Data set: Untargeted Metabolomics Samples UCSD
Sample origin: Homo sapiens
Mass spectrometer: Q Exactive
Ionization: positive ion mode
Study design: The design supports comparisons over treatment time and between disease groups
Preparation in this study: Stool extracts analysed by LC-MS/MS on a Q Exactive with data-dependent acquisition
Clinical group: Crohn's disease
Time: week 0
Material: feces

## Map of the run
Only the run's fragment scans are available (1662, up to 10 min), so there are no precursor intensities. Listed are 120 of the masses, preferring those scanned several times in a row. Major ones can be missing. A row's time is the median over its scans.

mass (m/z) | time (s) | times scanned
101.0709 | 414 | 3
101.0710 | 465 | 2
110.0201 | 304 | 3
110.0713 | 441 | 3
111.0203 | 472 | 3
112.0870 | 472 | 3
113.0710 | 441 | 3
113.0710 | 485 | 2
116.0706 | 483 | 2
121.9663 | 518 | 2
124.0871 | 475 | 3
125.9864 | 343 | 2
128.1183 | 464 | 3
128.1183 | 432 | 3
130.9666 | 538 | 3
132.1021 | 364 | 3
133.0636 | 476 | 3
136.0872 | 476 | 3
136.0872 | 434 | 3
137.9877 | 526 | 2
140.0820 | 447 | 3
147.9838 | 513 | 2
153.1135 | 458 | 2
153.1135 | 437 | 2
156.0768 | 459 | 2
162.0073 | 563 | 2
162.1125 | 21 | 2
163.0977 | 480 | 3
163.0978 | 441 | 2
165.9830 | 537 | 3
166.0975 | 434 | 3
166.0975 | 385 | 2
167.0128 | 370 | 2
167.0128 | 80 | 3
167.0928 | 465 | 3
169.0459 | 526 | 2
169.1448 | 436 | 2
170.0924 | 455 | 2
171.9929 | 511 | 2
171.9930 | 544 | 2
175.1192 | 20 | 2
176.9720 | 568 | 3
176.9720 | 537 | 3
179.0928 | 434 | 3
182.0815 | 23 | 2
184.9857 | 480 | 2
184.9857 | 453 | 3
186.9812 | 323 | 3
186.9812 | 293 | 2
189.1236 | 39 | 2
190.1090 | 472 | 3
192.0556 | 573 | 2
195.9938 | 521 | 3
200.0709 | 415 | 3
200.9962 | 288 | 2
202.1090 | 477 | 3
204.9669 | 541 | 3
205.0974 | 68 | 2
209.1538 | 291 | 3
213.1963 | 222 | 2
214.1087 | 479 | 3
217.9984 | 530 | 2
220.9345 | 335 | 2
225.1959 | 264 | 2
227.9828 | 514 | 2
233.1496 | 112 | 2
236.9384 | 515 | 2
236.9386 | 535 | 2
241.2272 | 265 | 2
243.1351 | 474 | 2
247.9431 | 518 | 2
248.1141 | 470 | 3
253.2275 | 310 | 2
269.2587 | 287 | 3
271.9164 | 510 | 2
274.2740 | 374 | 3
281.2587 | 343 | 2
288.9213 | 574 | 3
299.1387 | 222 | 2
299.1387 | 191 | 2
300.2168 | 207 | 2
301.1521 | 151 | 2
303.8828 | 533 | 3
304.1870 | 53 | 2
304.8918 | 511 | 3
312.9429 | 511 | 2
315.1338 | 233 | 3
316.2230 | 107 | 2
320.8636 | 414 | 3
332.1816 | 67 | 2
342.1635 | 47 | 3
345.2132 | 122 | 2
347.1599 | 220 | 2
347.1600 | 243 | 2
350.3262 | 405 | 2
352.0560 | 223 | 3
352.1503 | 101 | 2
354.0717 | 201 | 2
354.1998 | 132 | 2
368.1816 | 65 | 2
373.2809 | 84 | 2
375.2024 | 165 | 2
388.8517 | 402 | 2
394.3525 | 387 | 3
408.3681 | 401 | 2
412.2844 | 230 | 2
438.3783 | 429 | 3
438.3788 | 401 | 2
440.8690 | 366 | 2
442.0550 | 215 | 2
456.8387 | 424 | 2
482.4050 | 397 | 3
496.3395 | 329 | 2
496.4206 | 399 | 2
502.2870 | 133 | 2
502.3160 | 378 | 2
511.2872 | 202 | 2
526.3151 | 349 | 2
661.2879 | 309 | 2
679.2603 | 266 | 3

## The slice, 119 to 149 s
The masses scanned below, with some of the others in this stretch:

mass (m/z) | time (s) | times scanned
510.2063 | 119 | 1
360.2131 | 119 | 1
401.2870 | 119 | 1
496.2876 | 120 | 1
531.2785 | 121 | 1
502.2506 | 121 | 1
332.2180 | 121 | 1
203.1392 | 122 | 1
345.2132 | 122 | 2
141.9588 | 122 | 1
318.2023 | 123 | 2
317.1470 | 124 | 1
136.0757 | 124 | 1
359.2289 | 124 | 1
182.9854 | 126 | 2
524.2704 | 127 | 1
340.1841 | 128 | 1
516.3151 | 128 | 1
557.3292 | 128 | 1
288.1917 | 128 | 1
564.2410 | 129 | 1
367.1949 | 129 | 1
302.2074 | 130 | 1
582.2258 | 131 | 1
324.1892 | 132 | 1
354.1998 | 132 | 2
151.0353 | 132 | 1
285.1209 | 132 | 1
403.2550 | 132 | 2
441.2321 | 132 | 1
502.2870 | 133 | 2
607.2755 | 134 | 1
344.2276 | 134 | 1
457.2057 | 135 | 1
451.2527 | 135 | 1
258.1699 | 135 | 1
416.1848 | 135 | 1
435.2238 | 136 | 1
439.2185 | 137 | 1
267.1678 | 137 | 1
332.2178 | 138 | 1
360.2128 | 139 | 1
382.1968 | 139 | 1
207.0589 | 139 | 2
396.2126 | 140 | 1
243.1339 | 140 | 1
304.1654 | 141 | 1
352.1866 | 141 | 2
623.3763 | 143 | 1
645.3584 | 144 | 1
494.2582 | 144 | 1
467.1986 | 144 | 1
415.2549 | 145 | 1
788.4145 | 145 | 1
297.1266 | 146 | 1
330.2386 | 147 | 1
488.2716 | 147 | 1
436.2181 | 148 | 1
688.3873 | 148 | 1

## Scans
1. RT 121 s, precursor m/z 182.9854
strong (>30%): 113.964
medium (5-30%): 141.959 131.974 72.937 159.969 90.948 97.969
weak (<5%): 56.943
Reads as inorganic or metal-containing ion. (p = 0.80)

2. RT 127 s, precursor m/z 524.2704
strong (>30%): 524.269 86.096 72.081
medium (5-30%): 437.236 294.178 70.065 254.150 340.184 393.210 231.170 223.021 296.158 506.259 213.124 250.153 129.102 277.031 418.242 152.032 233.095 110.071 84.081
Ion formula probably C22H39N5NaO8+. Another ion of the same compound would help confirm this. (p = 0.51).
Assigned peaks:
524.269: C22H39N5NaO8+ (precursor)
506.259: C22H37N5NaO7+ (H2O lost)
393.210: C17H30N4NaO5+
340.184: C14H27N3NaO5+
296.158: C12H23N3NaO4+
254.150: C12H20N3O3+
250.153: C11H21N3NaO2+
231.170: C11H23N2O3+
213.124: C10H17N2O3+
152.032: C5H7NNaO3+
129.102: C6H13N2O+
110.071: C5H8N3+
86.096: C5H12N+
84.081: C5H10N+
72.081: C4H10N+
70.065: C4H8N+

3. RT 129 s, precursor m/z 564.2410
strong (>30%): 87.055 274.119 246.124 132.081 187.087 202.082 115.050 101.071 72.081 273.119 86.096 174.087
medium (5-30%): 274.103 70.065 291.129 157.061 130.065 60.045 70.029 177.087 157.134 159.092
Ion formula probably C24H34N7O9+. (p = 0.76).
Assigned peaks:
291.129: C10H19N4O6+
274.119: C14H16N3O3+
274.103: C10H16N3O6+
246.124: C13H16N3O2+
202.082: C7H12N3O4+
187.087: C11H11N2O+
177.087: C6H13N2O4+
174.087: C6H12N3O3+
159.092: C10H11N2+
157.134: C8H17N2O+
157.061: C6H9N2O3+
132.081: C9H10N+
130.065: C9H8N+
115.050: C4H7N2O2+
101.071: C4H9N2O+
87.055: C3H7N2O+
86.096: C5H12N+
72.081: C4H10N+
70.065: C4H8N+
70.029: C3H4NO+
60.045: C2H6NO+
Possible structures for C24H33N7O9 [M+H]+ (probability):
CC(NC(=O)C(CO)NC(=O)CNC(=O)CN)C(=O)NC(Cc1c[nH]c2ccccc12)C(=O)NC(CO)C(=O)O, p=0.13
NC(=O)NCCCC(NC(=O)C(Cc1c[nH]c2ccccc12)NC(=O)C(N)CO)C(=O)NC(CC(=O)O)C(=O)O (in silico), p=0.04
none of these, p=0.83

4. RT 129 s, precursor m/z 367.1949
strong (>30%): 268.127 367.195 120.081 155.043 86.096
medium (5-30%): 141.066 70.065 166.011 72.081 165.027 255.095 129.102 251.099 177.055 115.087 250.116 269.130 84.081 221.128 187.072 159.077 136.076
Ion formula probably C15H28N4NaO5+. (p = 0.52).
Assigned peaks:
367.195: C15H28N4NaO5+ (precursor)
268.127: C10H19N3NaO4+ (C5H9NO lost)
255.095: C9H16N2NaO5+
250.116: C10H17N3NaO3+
221.128: C12H17N2O2+
187.072: C7H11N2O4+
177.055: C10H9O3+
166.011: C5H5NNaO4+
165.027: C5H6N2NaO3+
159.077: C6H11N2O3+
155.043: C4H8N2NaO3+
141.066: C6H9N2O2+
136.076: C8H10NO+
129.102: C6H13N2O+
120.081: C8H10N+
115.087: C5H11N2O+
86.096: C5H12N+
84.081: C5H10N+
72.081: C4H10N+
70.065: C4H8N+

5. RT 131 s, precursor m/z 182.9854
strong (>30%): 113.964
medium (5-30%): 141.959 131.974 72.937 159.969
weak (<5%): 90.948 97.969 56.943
Reads as inorganic or metal-containing ion. (p = 0.80)

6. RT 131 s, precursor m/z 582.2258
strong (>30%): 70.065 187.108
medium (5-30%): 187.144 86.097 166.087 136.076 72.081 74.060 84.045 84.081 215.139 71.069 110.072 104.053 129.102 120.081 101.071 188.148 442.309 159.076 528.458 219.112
Small ions: 166.087 C9H12NO2+, 159.076 C6H11N2O3+, 136.076 C8H10NO+, 129.102 C6H13N2O+, 120.081 C8H10N+, 110.072 C5H8N3+, 101.071 C4H9N2O+, 86.097 C5H12N+, 84.081 C5H10N+, 84.045 C4H6NO+, 74.060 C3H8NO+, 72.081 C4H10N+, 70.065 C4H8N+. Tentative formulas, best first: C21H36N5O14+, score 0.16. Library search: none.

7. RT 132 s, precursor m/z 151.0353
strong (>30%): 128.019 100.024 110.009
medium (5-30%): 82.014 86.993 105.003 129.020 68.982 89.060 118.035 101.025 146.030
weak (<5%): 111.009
Reads as magnesium adduct ion (MgC5H7N2O2+). (p = 0.79)

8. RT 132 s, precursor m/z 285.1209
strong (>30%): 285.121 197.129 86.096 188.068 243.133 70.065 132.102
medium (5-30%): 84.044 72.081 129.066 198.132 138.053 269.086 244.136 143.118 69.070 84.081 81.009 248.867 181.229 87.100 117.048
Likely formula C14H18N2O3 ([M+Na]+, ion C14H18N2NaO3+). A better scan would help confirm this. (p = 0.71).
Assigned peaks:
285.121: C14H18N2NaO3+ (precursor)
197.129: C10H17N2O2+ (C4HNaO lost)
188.068: C9H11NNaO2+ (C5H7NO lost)
143.118: C7H15N2O+
138.053: C5H9NNaO2+
132.102: C6H14NO2+
129.066: C5H9N2O2+
86.096: C5H12N+
84.081: C5H10N+
84.044: C4H6NO+
81.009: C3HN2O+
72.081: C4H10N+
70.065: C4H8N+
69.070: C5H9+

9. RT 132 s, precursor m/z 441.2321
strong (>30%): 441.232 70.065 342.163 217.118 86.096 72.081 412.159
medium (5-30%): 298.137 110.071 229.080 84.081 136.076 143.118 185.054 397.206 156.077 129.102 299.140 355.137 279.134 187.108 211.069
Likely formula C18H34N4O7 ([M+Na]+, ion C18H34N4NaO7+). Another ion of the same compound would help confirm this. (p = 0.77).
Assigned peaks:
441.232: C18H34N4NaO7+ (precursor)
397.206: C16H30N4NaO6+ (C2H4O lost)
342.163: C13H25N3NaO6+ (C5H9NO lost)
298.137: C11H21N3NaO5+
229.080: C7H14N2NaO5+
217.118: C9H17N2O4+
211.069: C7H12N2NaO4+
187.108: C8H15N2O3+
185.054: C5H10N2NaO4+
156.077: C6H10N3O2+
143.118: C7H15N2O+
136.076: C8H10NO+
129.102: C6H13N2O+
110.071: C5H8N3+
86.096: C5H12N+
84.081: C5H10N+
72.081: C4H10N+
70.065: C4H8N+

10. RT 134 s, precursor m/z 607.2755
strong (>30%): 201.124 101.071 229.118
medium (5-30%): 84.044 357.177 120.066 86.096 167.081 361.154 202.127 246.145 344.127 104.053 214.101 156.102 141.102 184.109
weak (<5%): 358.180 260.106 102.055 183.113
Likely formula C24H42N6O10S ([M+H]+, ion C24H43N6O10S+). (p = 0.99). Likely class: Carboxylic acids and derivatives.
Assigned peaks:
344.127: C14H22N3O5S+
246.145: C10H20N3O4+
229.118: C10H17N2O4+
214.101: C9H16N3OS+
201.124: C9H17N2O3+
184.109: C8H14N3O2+
183.113: C9H15N2O2+
167.081: C8H11N2O2+
156.102: C8H14NO2+
141.102: C7H13N2O+
120.066: C4H10NO3+
104.053: C4H10NS+
102.055: C4H8NO2+
101.071: C4H9N2O+
86.096: C5H12N+
84.044: C4H6NO+

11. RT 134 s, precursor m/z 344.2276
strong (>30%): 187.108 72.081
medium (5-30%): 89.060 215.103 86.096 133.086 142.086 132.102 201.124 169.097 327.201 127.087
Composition C14H34NO8+; not identified further. A better scan would help confirm this. Much of the strong signal is not assigned to this ion.

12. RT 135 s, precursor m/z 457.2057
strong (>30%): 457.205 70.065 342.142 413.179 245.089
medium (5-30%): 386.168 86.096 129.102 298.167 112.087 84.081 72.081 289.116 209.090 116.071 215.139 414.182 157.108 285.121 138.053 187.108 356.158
Comes out with scan 9, and together they fit one molecule, C18H34N4O7, as [M+Na]+ there and [M+K]+ here. Without that clue: Likely formula C21H30N4O6 ([M+Na]+, ion C21H30N4NaO6+). (p = 0.96).
Assigned peaks:
457.205: C21H30N4NaO6+ (precursor)
413.179: C19H26N4NaO5+ (C2H4O lost)
356.158: C17H23N3NaO4+
342.142: C16H21N3NaO4+
289.116: C13H18N2NaO4+
285.121: C14H18N2NaO3+
245.089: C11H14N2NaO3+
215.139: C10H19N2O3+
209.090: C8H14N2NaO3+
187.108: C8H15N2O3+
157.108: C6H13N4O+
138.053: C5H9NNaO2+
129.102: C6H13N2O+
116.071: C5H10NO2+
112.087: C5H10N3+
86.096: C5H12N+
84.081: C5H10N+
72.081: C4H10N+
70.065: C4H8N+
Possible structures for C21H30N4O6 [M+Na]+ (probability):
CC(NC(=O)C1CCCN1C(=O)C(Cc1ccccc1)NC(=O)C(N)C(C)O)C(=O)O (in silico), p=0.15
none of these, p=0.85

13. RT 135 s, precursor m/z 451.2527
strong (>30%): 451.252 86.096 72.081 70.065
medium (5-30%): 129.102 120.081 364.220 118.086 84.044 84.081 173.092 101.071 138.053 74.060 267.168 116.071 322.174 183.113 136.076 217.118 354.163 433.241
Small ions: 173.092 C7H13N2O3+, 136.076 C8H10NO+, 129.102 C6H13N2O+, 120.081 C8H10N+, 118.086 C5H12NO2+, 116.071 C5H10NO2+, 101.071 C4H9N2O+, 86.096 C5H12N+, 84.081 C5H10N+, 84.044 C4H6NO+, 74.060 C3H8NO+, 72.081 C4H10N+, 70.065 C4H8N+. Tentative formulas, best first: C20H36N4NaO6+, score 0.26. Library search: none.

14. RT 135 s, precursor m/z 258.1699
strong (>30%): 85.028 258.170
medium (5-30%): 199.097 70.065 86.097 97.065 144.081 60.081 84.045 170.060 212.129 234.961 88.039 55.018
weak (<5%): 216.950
Fragments are those of a acylcarnitine. Mass fits CAR 6:1, C13H23NO4, as [M+H]+.
Assigned peaks:
258.170: C13H24NO4+ (precursor)
212.129: C11H18NO3+ (C2H6O lost)
199.097: C10H15O4+ (C3H9N lost)
144.081: C10H10N+
97.065: C6H9O+
88.039: C3H6NO2+
86.097: C5H12N+
85.028: C4H5O2+
84.045: C4H6NO+
70.065: C4H8N+
60.081: C3H10N+
55.018: C3H3O+

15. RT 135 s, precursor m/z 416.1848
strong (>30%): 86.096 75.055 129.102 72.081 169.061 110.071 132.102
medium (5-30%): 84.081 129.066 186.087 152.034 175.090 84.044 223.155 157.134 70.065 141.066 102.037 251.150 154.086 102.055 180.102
Tentative formulas, best first: C18H30N3O6S+, score 0.62. Top candidate: [M+H]+ of C18H29N3O6S. If C18H30N3O6S+: assigned ions: 251.150 C11H23O6+, 186.087 C7H12N3O3+, 180.102 C10H14NO2+, 175.090 C7H15N2OS+, 169.061 C7H9N2O3+, 157.134 C8H17N2O+, 154.086 C8H12NO2+, 152.034 C7H6NO3+, 141.066 C6H9N2O2+, 132.102 C6H14NO2+, 129.102 C6H13N2O+, 129.066 C5H9N2O2+, 110.071 C5H8N3+, 102.055 C4H8NO2+, 102.037 C4H8NS+, 86.096 C5H12N+, 84.081 C5H10N+, 84.044 C4H6NO+, 75.055 C2H7N2O+, 72.081 C4H10N+, 70.065 C4H8N+. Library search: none.

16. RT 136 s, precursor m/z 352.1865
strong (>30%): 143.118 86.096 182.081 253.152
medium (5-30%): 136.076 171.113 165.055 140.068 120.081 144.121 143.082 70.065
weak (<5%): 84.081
Tentatively Gly-Leu-Tyr, CC(C)CC(NC(=O)CN)C(=O)NC(Cc1ccc(O)cc1)C(=O)O or a related isomer (C17H25N3O5, [M+H]+). (p = 0.51).
Assigned peaks:
182.081: C9H12NO3+
171.113: C8H15N2O2+
165.055: C9H9O3+
143.118: C7H15N2O+
143.082: C6H11N2O2+
136.076: C8H10NO+
120.081: C8H10N+
86.096: C5H12N+
84.081: C5H10N+
70.065: C4H8N+
Possible structures for C17H25N3O5 [M+H]+ (probability):
Gly-Leu-Tyr, CC(C)CC(NC(=O)CN)C(=O)NC(Cc1ccc(O)cc1)C(=O)O, p=0.15
Gly-Ile-Tyr, CCC(C)C(NC(=O)CN)C(=O)NC(Cc1ccc(O)cc1)C(=O)O, p=0.11
none of these, p=0.74

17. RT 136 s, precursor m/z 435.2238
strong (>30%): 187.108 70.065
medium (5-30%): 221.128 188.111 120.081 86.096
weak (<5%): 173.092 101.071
Likely formula C21H30N4O6 ([M+H]+, ion C21H31N4O6+). (p = 0.97). Likely class: Polypeptides.
Assigned peaks:
221.128: C12H17N2O2+
187.108: C8H15N2O3+
173.092: C7H13N2O3+
120.081: C8H10N+
101.071: C4H9N2O+
86.096: C5H12N+
70.065: C4H8N+
Possible structures for C21H30N4O6 [M+H]+ (probability):
CC(NC(=O)C1CCCN1C(=O)C(Cc1ccccc1)NC(=O)C(N)C(C)O)C(=O)O (in silico), p=0.11
CC(NC(=O)C1CCCN1C(=O)C(NC(=O)C(N)Cc1ccccc1)C(C)O)C(=O)O (in silico), p=0.05
none of these, p=0.84

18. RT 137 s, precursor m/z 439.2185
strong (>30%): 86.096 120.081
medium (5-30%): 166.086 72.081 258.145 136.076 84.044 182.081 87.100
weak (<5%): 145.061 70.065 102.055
Likely formula C20H30N4O7 ([M+H]+, ion C20H31N4O7+). (p = 0.76).
Assigned peaks:
258.145: C11H20N3O4+
182.081: C9H12NO3+
166.086: C9H12NO2+
145.061: C5H9N2O3+
136.076: C8H10NO+
120.081: C8H10N+
102.055: C4H8NO2+
86.096: C5H12N+
84.044: C4H6NO+
72.081: C4H10N+
70.065: C4H8N+

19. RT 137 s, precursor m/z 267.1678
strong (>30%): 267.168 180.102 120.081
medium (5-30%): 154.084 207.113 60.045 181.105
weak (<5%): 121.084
Likely formula C12H24N2O3 ([M+Na]+, ion C12H24N2NaO3+). (p = 0.74).
Assigned peaks:
267.168: C12H24N2NaO3+ (precursor)
180.102: C10H14NO2+
154.084: C6H13NNaO2+
120.081: C8H10N+
60.045: C2H6NO+
Possible structures for C12H24N2O3 [M+Na]+ (probability):
Leucylleucine, CC(C)CC(N)C(=O)NC(CC(C)C)C(=O)O, p=0.14
H-Ile-Leu-OH, CCC(C)C(N)C(=O)NC(CC(C)C)C(=O)O, p=0.10
Isoleucylisoleucine, CCC(C)C(N)C(=O)NC(C(=O)O)C(C)CC, p=0.06
H-Leu-Ile-OH, CCC(C)C(NC(=O)C(N)CC(C)C)C(=O)O, p=0.03
none of these, p=0.67

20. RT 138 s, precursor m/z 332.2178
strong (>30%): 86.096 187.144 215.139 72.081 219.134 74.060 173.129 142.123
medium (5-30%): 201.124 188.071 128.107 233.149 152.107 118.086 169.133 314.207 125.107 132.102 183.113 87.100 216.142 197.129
Tentatively Ile-Thr-Val, CCC(C)C(N)C(=O)NC(C(=O)NC(C(=O)O)C(C)C)C(C)O or a related isomer (C15H29N3O5, [M+H]+). (p = 0.52). Likely class: Polypeptides.
Assigned peaks:
314.207: C15H28N3O4+ (H2O lost)
233.149: C10H21N2O4+ (C5H9NO lost)
219.134: C9H19N2O4+
215.139: C10H19N2O3+
201.124: C9H17N2O3+
197.129: C10H17N2O2+
187.144: C9H19N2O2+
183.113: C9H15N2O2+
173.129: C8H17N2O2+
169.133: C9H17N2O+
152.107: C9H14NO+
142.123: C8H16NO+
132.102: C6H14NO2+
128.107: C7H14NO+
125.107: C7H13N2+
118.086: C5H12NO2+
86.096: C5H12N+
74.060: C3H8NO+
72.081: C4H10N+
Possible structures for C15H29N3O5 [M+H]+ (probability):
Ile-Thr-Val, CCC(C)C(N)C(=O)NC(C(=O)NC(C(=O)O)C(C)C)C(C)O, p=0.41
Leu-Thr-Val, CC(C)CC(N)C(=O)NC(C(=O)NC(C(=O)O)C(C)C)C(C)O, p=0.07
none of these, p=0.52

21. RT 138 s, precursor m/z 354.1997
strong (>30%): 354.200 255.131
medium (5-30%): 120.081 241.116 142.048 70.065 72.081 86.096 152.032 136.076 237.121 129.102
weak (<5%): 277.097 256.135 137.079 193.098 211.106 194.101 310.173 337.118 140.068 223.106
Ion formula probably C15H29N3NaO5+. (p = 0.80).
Assigned peaks:
354.200: C15H29N3NaO5+ (precursor)
255.131: C10H20N2NaO4+ (C5H9NO lost)
241.116: C9H18N2NaO4+
237.121: C10H18N2NaO3+
223.106: C9H16N2NaO3+
211.106: C8H16N2NaO3+
193.098: C10H13N2O2+
152.032: C5H7NNaO3+
142.048: C4H9NNaO3+
140.068: C5H11NNaO2+
136.076: C8H10NO+
129.102: C6H13N2O+
120.081: C8H10N+
86.096: C5H12N+
72.081: C4H10N+
70.065: C4H8N+
Possible structures for C15H29N3O5 [M+Na]+ (probability):
Leu-Ser-Ile, CCC(C)C(NC(=O)C(CO)NC(=O)C(N)CC(C)C)C(=O)O, p=0.06
Leu-Thr-Val, CC(C)CC(N)C(=O)NC(C(=O)NC(C(=O)O)C(C)C)C(C)O, p=0.05
Ile-Ser-Ile, CCC(C)C(N)C(=O)NC(CO)C(=O)NC(C(=O)O)C(C)CC, p=0.04
Ile-Leu-Ser, CCC(C)C(N)C(=O)NC(CC(C)C)C(=O)NC(CO)C(=O)O, p=0.03
none of these, p=0.82

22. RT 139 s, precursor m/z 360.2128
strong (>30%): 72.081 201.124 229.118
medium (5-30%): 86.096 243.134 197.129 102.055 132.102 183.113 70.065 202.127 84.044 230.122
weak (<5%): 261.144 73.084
Likely formula C16H29N3O6 ([M+H]+, ion C16H30N3O6+). (p = 0.97).
Assigned peaks:
261.144: C11H21N2O5+ (C5H9NO lost)
243.134: C11H19N2O4+
229.118: C10H17N2O4+
201.124: C9H17N2O3+
197.129: C10H17N2O2+
183.113: C9H15N2O2+
132.102: C6H14NO2+
102.055: C4H8NO2+
86.096: C5H12N+
84.044: C4H6NO+
72.081: C4H10N+
70.065: C4H8N+
Possible structures for C16H29N3O6 [M+H]+ (probability):
Val-Glu-Ile, CCC(C)C(NC(=O)C(CCC(=O)O)NC(=O)C(N)C(C)C)C(=O)O, p=0.07
Glu-Val-Ile, CCC(C)C(NC(=O)C(NC(=O)C(N)CCC(=O)O)C(C)C)C(=O)O, p=0.03
none of these, p=0.90

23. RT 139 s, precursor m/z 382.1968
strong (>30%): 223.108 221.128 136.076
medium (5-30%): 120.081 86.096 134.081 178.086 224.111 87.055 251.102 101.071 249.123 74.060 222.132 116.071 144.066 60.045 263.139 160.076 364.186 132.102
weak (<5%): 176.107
Likely formula C18H27N3O6 ([M+H]+, ion C18H28N3O6+). (p = 0.99).
Assigned peaks:
364.186: C18H26N3O5+ (H2O lost)
263.139: C14H19N2O3+
251.102: C12H15N2O4+
249.123: C13H17N2O3+
223.108: C11H15N2O3+
221.128: C12H17N2O2+
178.086: C10H12NO2+
176.107: C11H14NO+
160.076: C10H10NO+
144.066: C6H10NO3+
136.076: C8H10NO+
134.081: C5H12NO3+
132.102: C6H14NO2+
120.081: C8H10N+
116.071: C5H10NO2+
101.071: C4H9N2O+
87.055: C3H7N2O+
86.096: C5H12N+
74.060: C3H8NO+
60.045: C2H6NO+

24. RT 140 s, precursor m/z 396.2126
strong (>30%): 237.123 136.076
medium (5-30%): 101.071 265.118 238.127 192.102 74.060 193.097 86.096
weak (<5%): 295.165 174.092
Tentatively Thr-Tyr-Ile, CCC(C)C(NC(=O)C(Cc1ccc(O)cc1)NC(=O)C(N)C(C)O)C(=O)O or a related isomer (C19H29N3O6, [M+H]+). (p = 0.52).
Assigned peaks:
295.165: C15H23N2O4+
265.118: C13H17N2O4+
237.123: C12H17N2O3+
193.097: C10H13N2O2+
192.102: C11H14NO2+
174.092: C11H12NO+
136.076: C8H10NO+
101.071: C4H9N2O+
86.096: C5H12N+
74.060: C3H8NO+

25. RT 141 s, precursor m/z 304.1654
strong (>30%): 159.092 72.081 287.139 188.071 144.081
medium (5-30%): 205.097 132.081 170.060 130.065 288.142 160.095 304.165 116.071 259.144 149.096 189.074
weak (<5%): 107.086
[M+H]+ of C16H21N3O3; probably Val-trp, CC(C)C(N)C(=O)NC(Cc1c[nH]c2ccccc12)C(=O)O or a near isomer. (p = 0.74). Likely class: Carboxylic acids and derivatives.
Assigned peaks:
304.165: C16H22N3O3+ (precursor)
287.139: C16H19N2O3+ (NH3 lost)
259.144: C15H19N2O2+ (CH3NO lost)
205.097: C11H13N2O2+ (C5H9NO lost)
188.071: C11H10NO2+
170.060: C11H8NO+
159.092: C10H11N2+
149.096: C10H13O+
144.081: C10H10N+
132.081: C9H10N+
130.065: C9H8N+
116.071: C5H10NO2+
107.086: C8H11+
72.081: C4H10N+

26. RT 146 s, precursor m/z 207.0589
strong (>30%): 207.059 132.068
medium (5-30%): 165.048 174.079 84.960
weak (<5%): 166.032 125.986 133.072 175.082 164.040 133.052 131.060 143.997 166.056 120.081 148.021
Likely formula C10H10N2OS ([M+H]+, ion C10H11N2OS+). (p = 0.97).
Assigned peaks:
207.059: C10H11N2OS+ (precursor)
174.079: C10H10N2O+•
166.032: C8H8NOS+ (C2H3N lost)
165.048: C8H9N2S+ (C2H2O lost)
148.021: C8H6NS+ (C2H5NO lost)
132.068: C8H8N2+•
131.060: C8H7N2+ (C2H4OS lost)
120.081: C8H10N+ (C2HNOS lost)

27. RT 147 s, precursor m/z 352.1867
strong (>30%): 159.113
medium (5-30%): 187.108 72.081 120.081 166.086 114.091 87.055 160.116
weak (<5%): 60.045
[M+H]+ of C17H25N3O5; probably Ser-Val-Phe, CC(C)C(NC(=O)C(N)CO)C(=O)NC(Cc1ccccc1)C(=O)O or a near isomer. (p = 0.72). Likely class: Polypeptides.
Assigned peaks:
187.108: C8H15N2O3+
166.086: C9H12NO2+
159.113: C7H15N2O2+
120.081: C8H10N+
114.091: C6H12NO+
87.055: C3H7N2O+
72.081: C4H10N+
60.045: C2H6NO+

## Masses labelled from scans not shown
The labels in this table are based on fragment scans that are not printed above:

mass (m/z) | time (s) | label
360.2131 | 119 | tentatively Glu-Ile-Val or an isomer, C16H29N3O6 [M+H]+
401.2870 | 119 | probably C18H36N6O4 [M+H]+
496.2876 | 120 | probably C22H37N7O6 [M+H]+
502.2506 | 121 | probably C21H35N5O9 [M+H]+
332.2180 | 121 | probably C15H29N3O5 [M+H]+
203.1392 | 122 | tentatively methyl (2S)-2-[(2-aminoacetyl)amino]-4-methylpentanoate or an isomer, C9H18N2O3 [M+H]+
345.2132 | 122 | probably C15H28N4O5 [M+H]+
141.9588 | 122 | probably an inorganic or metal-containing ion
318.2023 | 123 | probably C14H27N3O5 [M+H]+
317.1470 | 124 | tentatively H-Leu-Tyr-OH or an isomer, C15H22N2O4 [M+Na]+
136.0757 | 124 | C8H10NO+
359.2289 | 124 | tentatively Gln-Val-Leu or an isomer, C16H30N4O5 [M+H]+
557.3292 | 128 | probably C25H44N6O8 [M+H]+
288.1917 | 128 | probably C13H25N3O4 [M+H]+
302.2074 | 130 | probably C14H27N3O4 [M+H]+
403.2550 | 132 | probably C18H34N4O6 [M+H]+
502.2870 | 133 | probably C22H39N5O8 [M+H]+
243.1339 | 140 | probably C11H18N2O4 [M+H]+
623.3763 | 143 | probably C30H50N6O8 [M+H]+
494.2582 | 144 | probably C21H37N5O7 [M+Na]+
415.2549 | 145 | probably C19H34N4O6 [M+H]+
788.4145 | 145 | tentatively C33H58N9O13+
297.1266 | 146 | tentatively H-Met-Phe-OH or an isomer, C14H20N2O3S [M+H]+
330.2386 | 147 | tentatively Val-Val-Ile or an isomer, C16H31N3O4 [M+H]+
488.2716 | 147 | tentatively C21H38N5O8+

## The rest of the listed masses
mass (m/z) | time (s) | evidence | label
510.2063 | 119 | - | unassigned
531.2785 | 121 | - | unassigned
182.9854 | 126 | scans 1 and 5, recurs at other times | probably an inorganic or metal-containing ion (perhaps background, or a peak's tail)
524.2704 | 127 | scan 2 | tentatively C22H39N5NaO8+
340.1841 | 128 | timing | probably [M+Na]+ of the molecule that gives 318.2023 (C14H27N3O5)
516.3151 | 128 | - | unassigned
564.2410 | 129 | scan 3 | tentatively C24H34N7O9+
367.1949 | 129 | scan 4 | tentatively C15H28N4NaO5+
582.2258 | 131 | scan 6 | unassigned
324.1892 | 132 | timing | probably [M+Na]+ of the molecule that gives 302.2074 (C14H27N3O4)
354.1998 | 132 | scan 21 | tentatively C15H29N3NaO5+
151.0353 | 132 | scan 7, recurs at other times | probably a magnesium adduct ion (perhaps background, or a peak's tail)
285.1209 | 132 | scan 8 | probably C14H18N2O3 [M+Na]+
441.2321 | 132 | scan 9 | probably C18H34N4O7 [M+Na]+
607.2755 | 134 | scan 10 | probably C24H42N6O10S [M+H]+
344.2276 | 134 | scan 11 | probably C14H34NO8+ (the spectrum may be mixed)
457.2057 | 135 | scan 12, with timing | probably [M+Na]+ of the molecule that gives 435.2238 (C21H30N4O6)
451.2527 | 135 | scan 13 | unassigned
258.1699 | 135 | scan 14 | CAR 6:1, C13H23NO4 [M+H]+
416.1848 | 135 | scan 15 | unassigned
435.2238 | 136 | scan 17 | probably C21H30N4O6 [M+H]+
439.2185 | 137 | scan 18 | probably C20H30N4O7 [M+H]+
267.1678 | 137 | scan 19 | probably C12H24N2O3 [M+Na]+
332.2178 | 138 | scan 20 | tentatively Ile-Thr-Val or an isomer, C15H29N3O5 [M+H]+
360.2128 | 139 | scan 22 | probably C16H29N3O6 [M+H]+
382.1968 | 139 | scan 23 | probably C18H27N3O6 [M+H]+
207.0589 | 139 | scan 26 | probably C10H10N2OS [M+H]+
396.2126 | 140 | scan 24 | tentatively Thr-Tyr-Ile or an isomer, C19H29N3O6 [M+H]+
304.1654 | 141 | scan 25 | likely Val-trp or an isomer, C16H21N3O3 [M+H]+
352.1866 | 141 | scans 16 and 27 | likely Ser-Val-Phe or an isomer, C17H25N3O5 [M+H]+
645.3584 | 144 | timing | probably [M+Na]+ of the molecule that gives 623.3763 (C30H50N6O8)
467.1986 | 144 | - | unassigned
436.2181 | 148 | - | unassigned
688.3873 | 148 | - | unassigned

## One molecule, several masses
- At 123 s, 2 masses probably come from one molecule, C14H27N3O5: 318.2023 [M+H]+ and 340.1841 [M+Na]+.
- At 130 s, 2 masses probably come from one molecule, C14H27N3O4: 302.2074 [M+H]+ and 324.1892 [M+Na]+.
- At 136 s, 2 masses probably come from one molecule, C21H30N4O6: 435.2238 [M+H]+ and 457.2057 [M+Na]+.
- At 143 s, 2 masses probably come from one molecule, C30H50N6O8: 623.3763 [M+H]+ and 645.3584 [M+Na]+.